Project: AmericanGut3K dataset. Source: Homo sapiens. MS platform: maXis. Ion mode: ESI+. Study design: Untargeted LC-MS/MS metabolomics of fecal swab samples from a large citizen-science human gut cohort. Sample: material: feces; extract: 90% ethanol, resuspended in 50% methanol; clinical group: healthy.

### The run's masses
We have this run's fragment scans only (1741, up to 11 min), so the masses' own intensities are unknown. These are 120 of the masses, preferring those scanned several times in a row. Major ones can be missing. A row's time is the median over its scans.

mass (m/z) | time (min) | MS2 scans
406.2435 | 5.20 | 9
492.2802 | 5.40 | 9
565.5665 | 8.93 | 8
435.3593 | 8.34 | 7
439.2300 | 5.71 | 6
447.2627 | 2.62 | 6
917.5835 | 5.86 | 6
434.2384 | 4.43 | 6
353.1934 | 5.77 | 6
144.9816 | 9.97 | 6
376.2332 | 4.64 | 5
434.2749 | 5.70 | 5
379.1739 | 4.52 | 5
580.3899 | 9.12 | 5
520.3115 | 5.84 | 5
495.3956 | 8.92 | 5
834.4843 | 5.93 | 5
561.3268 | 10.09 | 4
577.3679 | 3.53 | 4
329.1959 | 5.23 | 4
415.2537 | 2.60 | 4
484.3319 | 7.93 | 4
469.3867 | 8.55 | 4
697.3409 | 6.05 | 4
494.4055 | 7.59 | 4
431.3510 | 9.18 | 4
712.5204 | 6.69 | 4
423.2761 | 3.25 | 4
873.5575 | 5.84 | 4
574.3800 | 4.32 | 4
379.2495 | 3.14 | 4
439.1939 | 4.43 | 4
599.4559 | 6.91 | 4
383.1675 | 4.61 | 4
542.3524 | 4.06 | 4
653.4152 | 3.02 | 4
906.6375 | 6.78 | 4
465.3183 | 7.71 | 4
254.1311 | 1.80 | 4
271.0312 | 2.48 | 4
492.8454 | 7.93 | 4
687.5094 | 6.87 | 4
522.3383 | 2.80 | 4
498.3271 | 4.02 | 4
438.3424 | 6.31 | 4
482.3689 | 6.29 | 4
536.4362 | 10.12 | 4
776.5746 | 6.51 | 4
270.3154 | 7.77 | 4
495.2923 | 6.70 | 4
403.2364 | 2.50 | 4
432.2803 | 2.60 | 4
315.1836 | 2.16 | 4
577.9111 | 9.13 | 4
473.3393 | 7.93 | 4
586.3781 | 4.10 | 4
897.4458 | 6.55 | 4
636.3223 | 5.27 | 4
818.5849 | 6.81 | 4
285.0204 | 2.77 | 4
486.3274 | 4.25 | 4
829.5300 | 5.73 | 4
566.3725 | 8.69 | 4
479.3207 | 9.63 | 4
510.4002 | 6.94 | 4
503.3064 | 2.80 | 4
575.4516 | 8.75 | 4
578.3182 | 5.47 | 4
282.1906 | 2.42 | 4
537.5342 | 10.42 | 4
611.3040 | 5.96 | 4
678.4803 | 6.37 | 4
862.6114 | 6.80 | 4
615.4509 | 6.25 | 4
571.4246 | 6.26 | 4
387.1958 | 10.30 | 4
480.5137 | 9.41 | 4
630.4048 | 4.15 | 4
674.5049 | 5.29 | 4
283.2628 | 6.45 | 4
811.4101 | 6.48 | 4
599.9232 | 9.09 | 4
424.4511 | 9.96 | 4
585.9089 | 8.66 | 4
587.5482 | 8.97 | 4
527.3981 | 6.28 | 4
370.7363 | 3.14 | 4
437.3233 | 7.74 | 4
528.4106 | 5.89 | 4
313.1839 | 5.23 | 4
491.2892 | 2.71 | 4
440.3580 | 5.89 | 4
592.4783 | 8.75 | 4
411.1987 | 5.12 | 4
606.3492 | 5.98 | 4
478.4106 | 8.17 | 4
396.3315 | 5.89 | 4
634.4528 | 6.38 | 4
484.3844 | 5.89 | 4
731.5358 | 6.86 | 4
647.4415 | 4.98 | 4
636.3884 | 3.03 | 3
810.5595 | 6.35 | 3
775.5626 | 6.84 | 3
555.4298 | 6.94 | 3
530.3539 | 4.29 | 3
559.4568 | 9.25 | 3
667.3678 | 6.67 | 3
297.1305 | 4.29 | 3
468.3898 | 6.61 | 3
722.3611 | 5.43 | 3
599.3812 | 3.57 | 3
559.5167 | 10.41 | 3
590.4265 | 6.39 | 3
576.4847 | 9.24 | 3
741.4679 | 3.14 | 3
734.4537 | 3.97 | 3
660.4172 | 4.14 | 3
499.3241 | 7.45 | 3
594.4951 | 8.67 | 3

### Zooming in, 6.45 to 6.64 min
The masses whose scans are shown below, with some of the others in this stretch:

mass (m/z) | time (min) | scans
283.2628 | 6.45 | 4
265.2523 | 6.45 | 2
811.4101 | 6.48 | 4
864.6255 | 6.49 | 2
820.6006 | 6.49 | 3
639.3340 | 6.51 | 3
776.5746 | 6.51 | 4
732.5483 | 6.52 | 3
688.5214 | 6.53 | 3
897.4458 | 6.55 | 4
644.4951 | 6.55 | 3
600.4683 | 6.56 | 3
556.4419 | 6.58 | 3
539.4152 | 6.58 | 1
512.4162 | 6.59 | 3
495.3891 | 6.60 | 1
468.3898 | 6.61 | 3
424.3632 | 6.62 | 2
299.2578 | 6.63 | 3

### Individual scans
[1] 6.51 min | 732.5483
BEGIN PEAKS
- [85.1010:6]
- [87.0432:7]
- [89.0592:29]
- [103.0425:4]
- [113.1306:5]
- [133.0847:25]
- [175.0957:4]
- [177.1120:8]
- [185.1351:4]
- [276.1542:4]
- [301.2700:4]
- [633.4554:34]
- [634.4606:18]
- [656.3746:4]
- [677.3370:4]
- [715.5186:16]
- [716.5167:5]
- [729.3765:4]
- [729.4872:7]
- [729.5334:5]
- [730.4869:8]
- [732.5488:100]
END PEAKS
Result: Ion formula probably C36H78NO13+. (p = 0.67).
Peaks:
- 85.1010 C6H13+
- 87.0432 C4H7O2+
- 89.0592 C4H9O2+
- 133.0847 C6H13O3+
- 175.0957 C8H15O4+
- 633.4554 C34H65O10+
- 715.5186 C36H75O13+ (loss of NH3)
- 716.5167 C35H74NO13+ (loss of CH4)
- 732.5488 precursor
Chance of each structure for C36H74O13 [M+NH4]+:
- CCCCCCCCCCCCOCCOCCOCCOCCOCCOCCOCCOCCOCCOCCOCCOCCO, p=39%
- not listed, p=61%

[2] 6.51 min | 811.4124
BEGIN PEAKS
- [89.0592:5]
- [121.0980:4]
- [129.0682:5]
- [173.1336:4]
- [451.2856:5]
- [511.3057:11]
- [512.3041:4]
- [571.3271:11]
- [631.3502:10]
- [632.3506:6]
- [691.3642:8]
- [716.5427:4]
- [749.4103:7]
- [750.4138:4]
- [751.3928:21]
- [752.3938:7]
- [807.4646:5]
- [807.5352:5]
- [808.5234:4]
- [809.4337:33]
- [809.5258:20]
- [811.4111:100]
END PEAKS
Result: Ion formula probably C39H64NaO16+. This scan alone may not settle the call.

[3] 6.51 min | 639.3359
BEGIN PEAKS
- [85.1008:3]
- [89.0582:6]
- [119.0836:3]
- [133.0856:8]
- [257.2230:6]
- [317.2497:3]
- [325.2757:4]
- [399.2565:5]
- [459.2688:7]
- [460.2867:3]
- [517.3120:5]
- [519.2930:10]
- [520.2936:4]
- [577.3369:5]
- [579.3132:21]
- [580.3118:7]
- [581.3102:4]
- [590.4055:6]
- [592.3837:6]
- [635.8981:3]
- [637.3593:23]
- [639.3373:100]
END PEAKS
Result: Ion formula probably C31H52NaO12+. This scan alone may not settle the call. (p = 0.79).
Peaks:
- 85.1008 C6H13+
- 133.0856 C6H13O3+
- 399.2565 C18H39O9+
- 459.2688 C25H40NaO6+
- 577.3369 C30H50NaO9+ (loss of CH2O3)
- 579.3132 C29H48NaO10+ (loss of C2H4O2)
- 639.3373 precursor

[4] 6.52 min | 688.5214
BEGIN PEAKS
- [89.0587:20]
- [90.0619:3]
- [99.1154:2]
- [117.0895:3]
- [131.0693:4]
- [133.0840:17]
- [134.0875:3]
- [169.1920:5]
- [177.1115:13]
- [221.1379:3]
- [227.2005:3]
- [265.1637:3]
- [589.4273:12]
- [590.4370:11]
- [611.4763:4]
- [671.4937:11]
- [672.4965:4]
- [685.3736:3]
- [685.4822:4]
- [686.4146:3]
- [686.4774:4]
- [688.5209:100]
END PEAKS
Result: Ion formula probably C34H74NO12+. (p = 0.67). Class: Organooxygen compounds.
Peaks:
- 89.0587 C4H9O2+
- 131.0693 C6H11O3+
- 221.1379 C10H21O5+
- 227.2005 C14H27O2+
- 265.1637 C12H25O6+
- 589.4273 C32H61O9+
- 671.4937 C34H71O12+ (loss of NH3)
- 688.5209 precursor
Chance of each structure for C34H70O12 [M+NH4]+:
- CCCCCCCCCCCCOCCOCCOCCOCCOCCOCCOCCOCCOCCOCCOCCO, p=19%
- not listed, p=81%

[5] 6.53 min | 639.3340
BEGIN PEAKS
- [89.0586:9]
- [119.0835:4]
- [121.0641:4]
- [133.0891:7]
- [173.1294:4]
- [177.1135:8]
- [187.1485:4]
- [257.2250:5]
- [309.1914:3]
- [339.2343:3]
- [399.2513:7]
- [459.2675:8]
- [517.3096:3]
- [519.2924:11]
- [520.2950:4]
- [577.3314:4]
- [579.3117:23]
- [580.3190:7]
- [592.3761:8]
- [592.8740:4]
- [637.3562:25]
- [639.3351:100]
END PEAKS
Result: Ion formula probably C31H52NaO12+. This scan alone may not settle the call. (p = 0.79).
Peaks:
- 89.0586 C4H9O2+
- 121.0641 C8H9O+
- 187.1485 C14H19+
- 309.1914 C14H29O7+
- 399.2513 C23H36NaO4+
- 517.3096 C28H46NaO7+
- 577.3314 C30H50NaO9+ (loss of CH2O3)
- 579.3117 C29H48NaO10+ (loss of C2H4O2)
- 580.3190 C29H49NaO10+•
- 639.3351 precursor

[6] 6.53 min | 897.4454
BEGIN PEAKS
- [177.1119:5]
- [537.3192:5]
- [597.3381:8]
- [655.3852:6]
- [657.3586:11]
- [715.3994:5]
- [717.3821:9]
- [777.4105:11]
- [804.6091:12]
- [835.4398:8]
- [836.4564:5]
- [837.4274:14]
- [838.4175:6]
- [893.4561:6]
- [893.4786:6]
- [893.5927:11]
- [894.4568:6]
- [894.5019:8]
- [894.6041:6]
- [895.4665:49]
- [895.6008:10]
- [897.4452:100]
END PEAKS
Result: Ion formula probably C43H70NaO18+. This scan alone may not settle the call.

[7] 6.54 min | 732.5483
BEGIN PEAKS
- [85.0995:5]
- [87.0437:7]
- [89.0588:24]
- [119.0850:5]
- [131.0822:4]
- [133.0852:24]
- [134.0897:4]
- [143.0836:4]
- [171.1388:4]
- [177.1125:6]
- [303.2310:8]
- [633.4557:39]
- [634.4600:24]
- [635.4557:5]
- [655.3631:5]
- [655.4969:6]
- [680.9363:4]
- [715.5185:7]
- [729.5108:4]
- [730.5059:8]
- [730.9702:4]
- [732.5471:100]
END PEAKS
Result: Ion formula probably C36H78NO13+. (p = 0.67).
Peaks:
- 87.0437 C4H7O2+
- 89.0588 C4H9O2+
- 119.0850 C9H11+
- 133.0852 C6H13O3+
- 303.2310 C20H31O2+
- 633.4557 C34H65O10+
- 655.4969 C34H71O11+ (loss of C2H7NO2)
- 715.5185 C36H75O13+ (loss of NH3)
- 732.5471 precursor
Chance of each structure for C36H74O13 [M+NH4]+:
- CCCCCCCCCCCCOCCOCCOCCOCCOCCOCCOCCOCCOCCOCCOCCOCCO, p=39%
- not listed, p=61%

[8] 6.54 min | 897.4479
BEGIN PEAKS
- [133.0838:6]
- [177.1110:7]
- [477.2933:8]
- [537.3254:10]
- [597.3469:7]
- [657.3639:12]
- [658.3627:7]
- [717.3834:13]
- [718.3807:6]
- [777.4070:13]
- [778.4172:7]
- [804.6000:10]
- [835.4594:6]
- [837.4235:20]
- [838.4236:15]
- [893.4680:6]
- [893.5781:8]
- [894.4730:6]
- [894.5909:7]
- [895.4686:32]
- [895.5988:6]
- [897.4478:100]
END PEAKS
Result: Ion formula probably C43H70NaO18+. This scan alone may not settle the call.

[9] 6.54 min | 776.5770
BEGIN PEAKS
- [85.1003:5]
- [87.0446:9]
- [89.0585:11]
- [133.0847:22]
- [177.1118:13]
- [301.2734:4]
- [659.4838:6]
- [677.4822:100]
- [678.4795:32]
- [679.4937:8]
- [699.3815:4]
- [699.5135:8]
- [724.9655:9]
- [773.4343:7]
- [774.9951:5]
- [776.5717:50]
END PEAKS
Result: Ion formula probably C38H82NO14+. This scan alone may not settle the call. (p = 0.73).
Peaks:
- 85.1003 C6H13+
- 87.0446 C4H7O2+
- 133.0847 C6H13O3+
- 301.2734 C18H37O3+
- 677.4822 C36H69O11+
- 678.4795 C35H68NO11+
- 679.4937 C36H71O11+
- 776.5717 precursor

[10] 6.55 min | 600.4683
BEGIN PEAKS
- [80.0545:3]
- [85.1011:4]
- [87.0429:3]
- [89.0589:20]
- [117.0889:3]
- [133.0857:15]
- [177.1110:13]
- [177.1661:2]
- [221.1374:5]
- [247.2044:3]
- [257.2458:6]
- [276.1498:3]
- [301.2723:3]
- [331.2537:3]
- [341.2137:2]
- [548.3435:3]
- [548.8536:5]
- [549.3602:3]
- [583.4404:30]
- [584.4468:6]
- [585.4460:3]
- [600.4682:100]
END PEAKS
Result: Tentatively Polidocanol, CCCCCCCCCCCCOCCOCCOCCOCCOCCOCCOCCOCCOCCO or a related isomer (C30H62O10, [M+NH4]+). (p = 0.61). Class: Organooxygen compounds.
Peaks:
- 85.1011 C6H13+
- 87.0429 C4H7O2+
- 89.0589 C4H9O2+
- 133.0857 C6H13O3+
- 221.1374 C10H21O5+
- 247.2044 C17H27O+
- 257.2458 C16H33O2+
- 301.2723 C18H37O3+
- 583.4404 C30H63O10+ (loss of NH3)
- 600.4682 precursor

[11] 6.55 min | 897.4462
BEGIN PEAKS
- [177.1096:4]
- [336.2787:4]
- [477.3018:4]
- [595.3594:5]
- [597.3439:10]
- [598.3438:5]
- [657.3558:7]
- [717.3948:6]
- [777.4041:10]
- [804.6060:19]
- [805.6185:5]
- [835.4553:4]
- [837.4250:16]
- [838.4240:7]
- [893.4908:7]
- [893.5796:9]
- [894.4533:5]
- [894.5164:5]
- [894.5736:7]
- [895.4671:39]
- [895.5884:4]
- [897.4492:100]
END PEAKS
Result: Ion formula probably C43H70NaO18+. This scan alone may not settle the call.

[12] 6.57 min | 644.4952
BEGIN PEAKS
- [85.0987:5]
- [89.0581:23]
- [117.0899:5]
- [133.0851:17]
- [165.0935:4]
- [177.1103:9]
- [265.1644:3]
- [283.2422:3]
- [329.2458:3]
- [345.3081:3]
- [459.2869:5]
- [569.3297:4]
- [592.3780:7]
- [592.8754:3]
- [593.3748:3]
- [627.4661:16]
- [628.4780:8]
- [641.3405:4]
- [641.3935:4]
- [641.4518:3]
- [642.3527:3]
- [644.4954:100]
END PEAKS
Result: Ion formula probably C32H70NO11+.

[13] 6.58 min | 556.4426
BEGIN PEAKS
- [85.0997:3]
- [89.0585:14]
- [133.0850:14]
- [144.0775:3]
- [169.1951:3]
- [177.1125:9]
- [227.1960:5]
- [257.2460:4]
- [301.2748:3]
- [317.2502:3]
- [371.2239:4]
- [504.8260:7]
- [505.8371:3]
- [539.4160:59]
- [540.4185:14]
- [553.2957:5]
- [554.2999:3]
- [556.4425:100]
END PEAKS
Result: Ion C28H62NO9+, likely [M+NH4]+ of C28H58O9; structure open. This scan alone may not settle the call. (p = 0.86).
Peaks:
- 133.0850 C6H13O3+
- 169.1951 C12H25+
- 257.2460 C16H33O2+
- 301.2748 C18H37O3+
- 539.4160 C28H59O9+ (loss of NH3)
- 556.4425 precursor
Chance of each structure for C28H58O9 [M+NH4]+:
- Octaethylene glycol monododecyl ether, CCCCCCCCCCCCOCCOCCOCCOCCOCCOCCOCCOCCO, p=40%
- CCCCCCOCCOCCOCCOCCOCCOCCOCCOCCOCCCCCC, p=4%
- CCCCCCCCCCCCC(O)COCCOCCOCCOCCOCCOCCOCCO, p=3%
- not listed, p=53%

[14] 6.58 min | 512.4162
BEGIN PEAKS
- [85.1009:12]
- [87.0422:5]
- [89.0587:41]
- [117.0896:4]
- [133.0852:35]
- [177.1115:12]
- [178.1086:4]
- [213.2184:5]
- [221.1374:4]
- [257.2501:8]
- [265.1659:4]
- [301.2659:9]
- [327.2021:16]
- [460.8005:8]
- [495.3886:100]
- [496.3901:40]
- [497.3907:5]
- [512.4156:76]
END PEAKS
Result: Tentatively Dodecylheptaglycol, CCCCCCCCCCCCOCCOCCOCCOCCOCCOCCOCCO or a related isomer (C26H54O8, [M+NH4]+). (p = 0.67). Class: Organooxygen compounds.
Peaks:
- 85.1009 C6H13+
- 89.0587 C4H9O2+
- 133.0852 C6H13O3+
- 221.1374 C10H21O5+
- 327.2021 C14H31O8+
- 495.3886 C26H55O8+ (loss of NH3)
- 512.4156 precursor

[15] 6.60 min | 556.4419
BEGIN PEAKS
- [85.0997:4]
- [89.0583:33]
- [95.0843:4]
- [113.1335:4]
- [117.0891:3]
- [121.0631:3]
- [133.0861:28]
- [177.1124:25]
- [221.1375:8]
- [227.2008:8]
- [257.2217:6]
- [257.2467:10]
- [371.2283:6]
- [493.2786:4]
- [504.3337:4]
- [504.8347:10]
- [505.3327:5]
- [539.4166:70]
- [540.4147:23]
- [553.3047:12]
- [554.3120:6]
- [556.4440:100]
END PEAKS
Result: Ion C28H62NO9+, likely [M+NH4]+ of C28H58O9; structure open. This scan alone may not settle the call. (p = 0.86).
Peaks:
- 95.0843 C7H11+
- 133.0861 C6H13O3+
- 221.1375 C10H21O5+
- 227.2008 C14H27O2+
- 257.2467 C16H33O2+
- 371.2283 C16H35O9+
- 539.4166 C28H59O9+ (loss of NH3)
- 556.4440 precursor
Chance of each structure for C28H58O9 [M+NH4]+:
- Octaethylene glycol monododecyl ether, CCCCCCCCCCCCOCCOCCOCCOCCOCCOCCOCCOCCO, p=40%
- CCCCCCOCCOCCOCCOCCOCCOCCOCCOCCOCCCCCC, p=4%
- CCCCCCCCCCCCC(O)COCCOCCOCCOCCOCCOCCOCCO, p=3%
- not listed, p=53%

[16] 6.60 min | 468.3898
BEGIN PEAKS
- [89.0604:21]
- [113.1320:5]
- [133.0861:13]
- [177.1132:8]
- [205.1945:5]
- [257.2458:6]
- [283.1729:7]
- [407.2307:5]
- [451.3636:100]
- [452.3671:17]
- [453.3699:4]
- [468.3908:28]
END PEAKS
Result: Tentatively Hexaethylene glycol monododecyl ether, CCCCCCCCCCCCOCCOCCOCCOCCOCCOCCO or a related isomer (C24H50O7, [M+NH4]+). (p = 0.69). Class: Organooxygen compounds.
Peaks:
- 113.1320 C8H17+
- 205.1945 C15H25+
- 257.2458 C16H33O2+
- 283.1729 C12H27O7+
- 451.3636 C24H51O7+ (loss of NH3)
- 468.3908 precursor

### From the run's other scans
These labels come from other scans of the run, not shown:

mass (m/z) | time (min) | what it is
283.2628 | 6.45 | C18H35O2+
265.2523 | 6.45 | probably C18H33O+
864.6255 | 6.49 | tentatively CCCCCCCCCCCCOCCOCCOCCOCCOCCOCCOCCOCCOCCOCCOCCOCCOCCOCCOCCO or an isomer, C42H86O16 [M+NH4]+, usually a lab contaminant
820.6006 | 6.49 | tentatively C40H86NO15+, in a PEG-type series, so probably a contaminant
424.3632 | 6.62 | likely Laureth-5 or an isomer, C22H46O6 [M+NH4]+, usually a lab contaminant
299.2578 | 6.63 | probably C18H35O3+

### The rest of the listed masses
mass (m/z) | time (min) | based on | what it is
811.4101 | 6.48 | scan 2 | tentatively C39H64NaO16+
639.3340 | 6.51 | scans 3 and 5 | tentatively C31H52NaO12+
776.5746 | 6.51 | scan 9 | tentatively C38H82NO14+, in a PEG-type series, so probably a contaminant
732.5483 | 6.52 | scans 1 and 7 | tentatively C36H78NO13+, in a PEG-type series, so probably a contaminant
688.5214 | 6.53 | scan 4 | tentatively C34H74NO12+, in a PEG-type series, so probably a contaminant
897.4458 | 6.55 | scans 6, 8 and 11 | tentatively C43H70NaO18+
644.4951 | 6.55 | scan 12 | tentatively C32H70NO11+, in a PEG-type series, so probably a contaminant
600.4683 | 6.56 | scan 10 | tentatively Polidocanol or an isomer, C30H62O10 [M+NH4]+, usually a lab contaminant
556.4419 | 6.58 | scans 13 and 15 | probably C28H58O9 [M+NH4]+, in a PEG-type series, so probably a contaminant
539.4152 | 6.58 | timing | probably [M+H]+ of the molecule that gives 556.4419 (C28H58O9), in a PEG-type series, so probably a contaminant
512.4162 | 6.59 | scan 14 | tentatively Dodecylheptaglycol or an isomer, C26H54O8 [M+NH4]+, usually a lab contaminant
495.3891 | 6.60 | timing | probably [M+H]+ of the molecule that gives 512.4162 (tentatively Dodecylheptaglycol or an isomer), usually a lab contaminant
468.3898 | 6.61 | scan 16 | tentatively Hexaethylene glycol monododecyl ether or an isomer, C24H50O7 [M+NH4]+, usually a lab contaminant

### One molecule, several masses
- At 6.58 min, 2 masses probably come from one molecule, C28H58O9, in a PEG-type series, so probably a contaminant: 556.4419 [M+NH4]+ and 539.4152 [M+H]+.
- At 6.59 min, 2 masses probably come from one molecule, tentatively Dodecylheptaglycol or an isomer (C26H54O8), usually a lab contaminant: 512.4162 [M+NH4]+ and 495.3891 [M+H]+.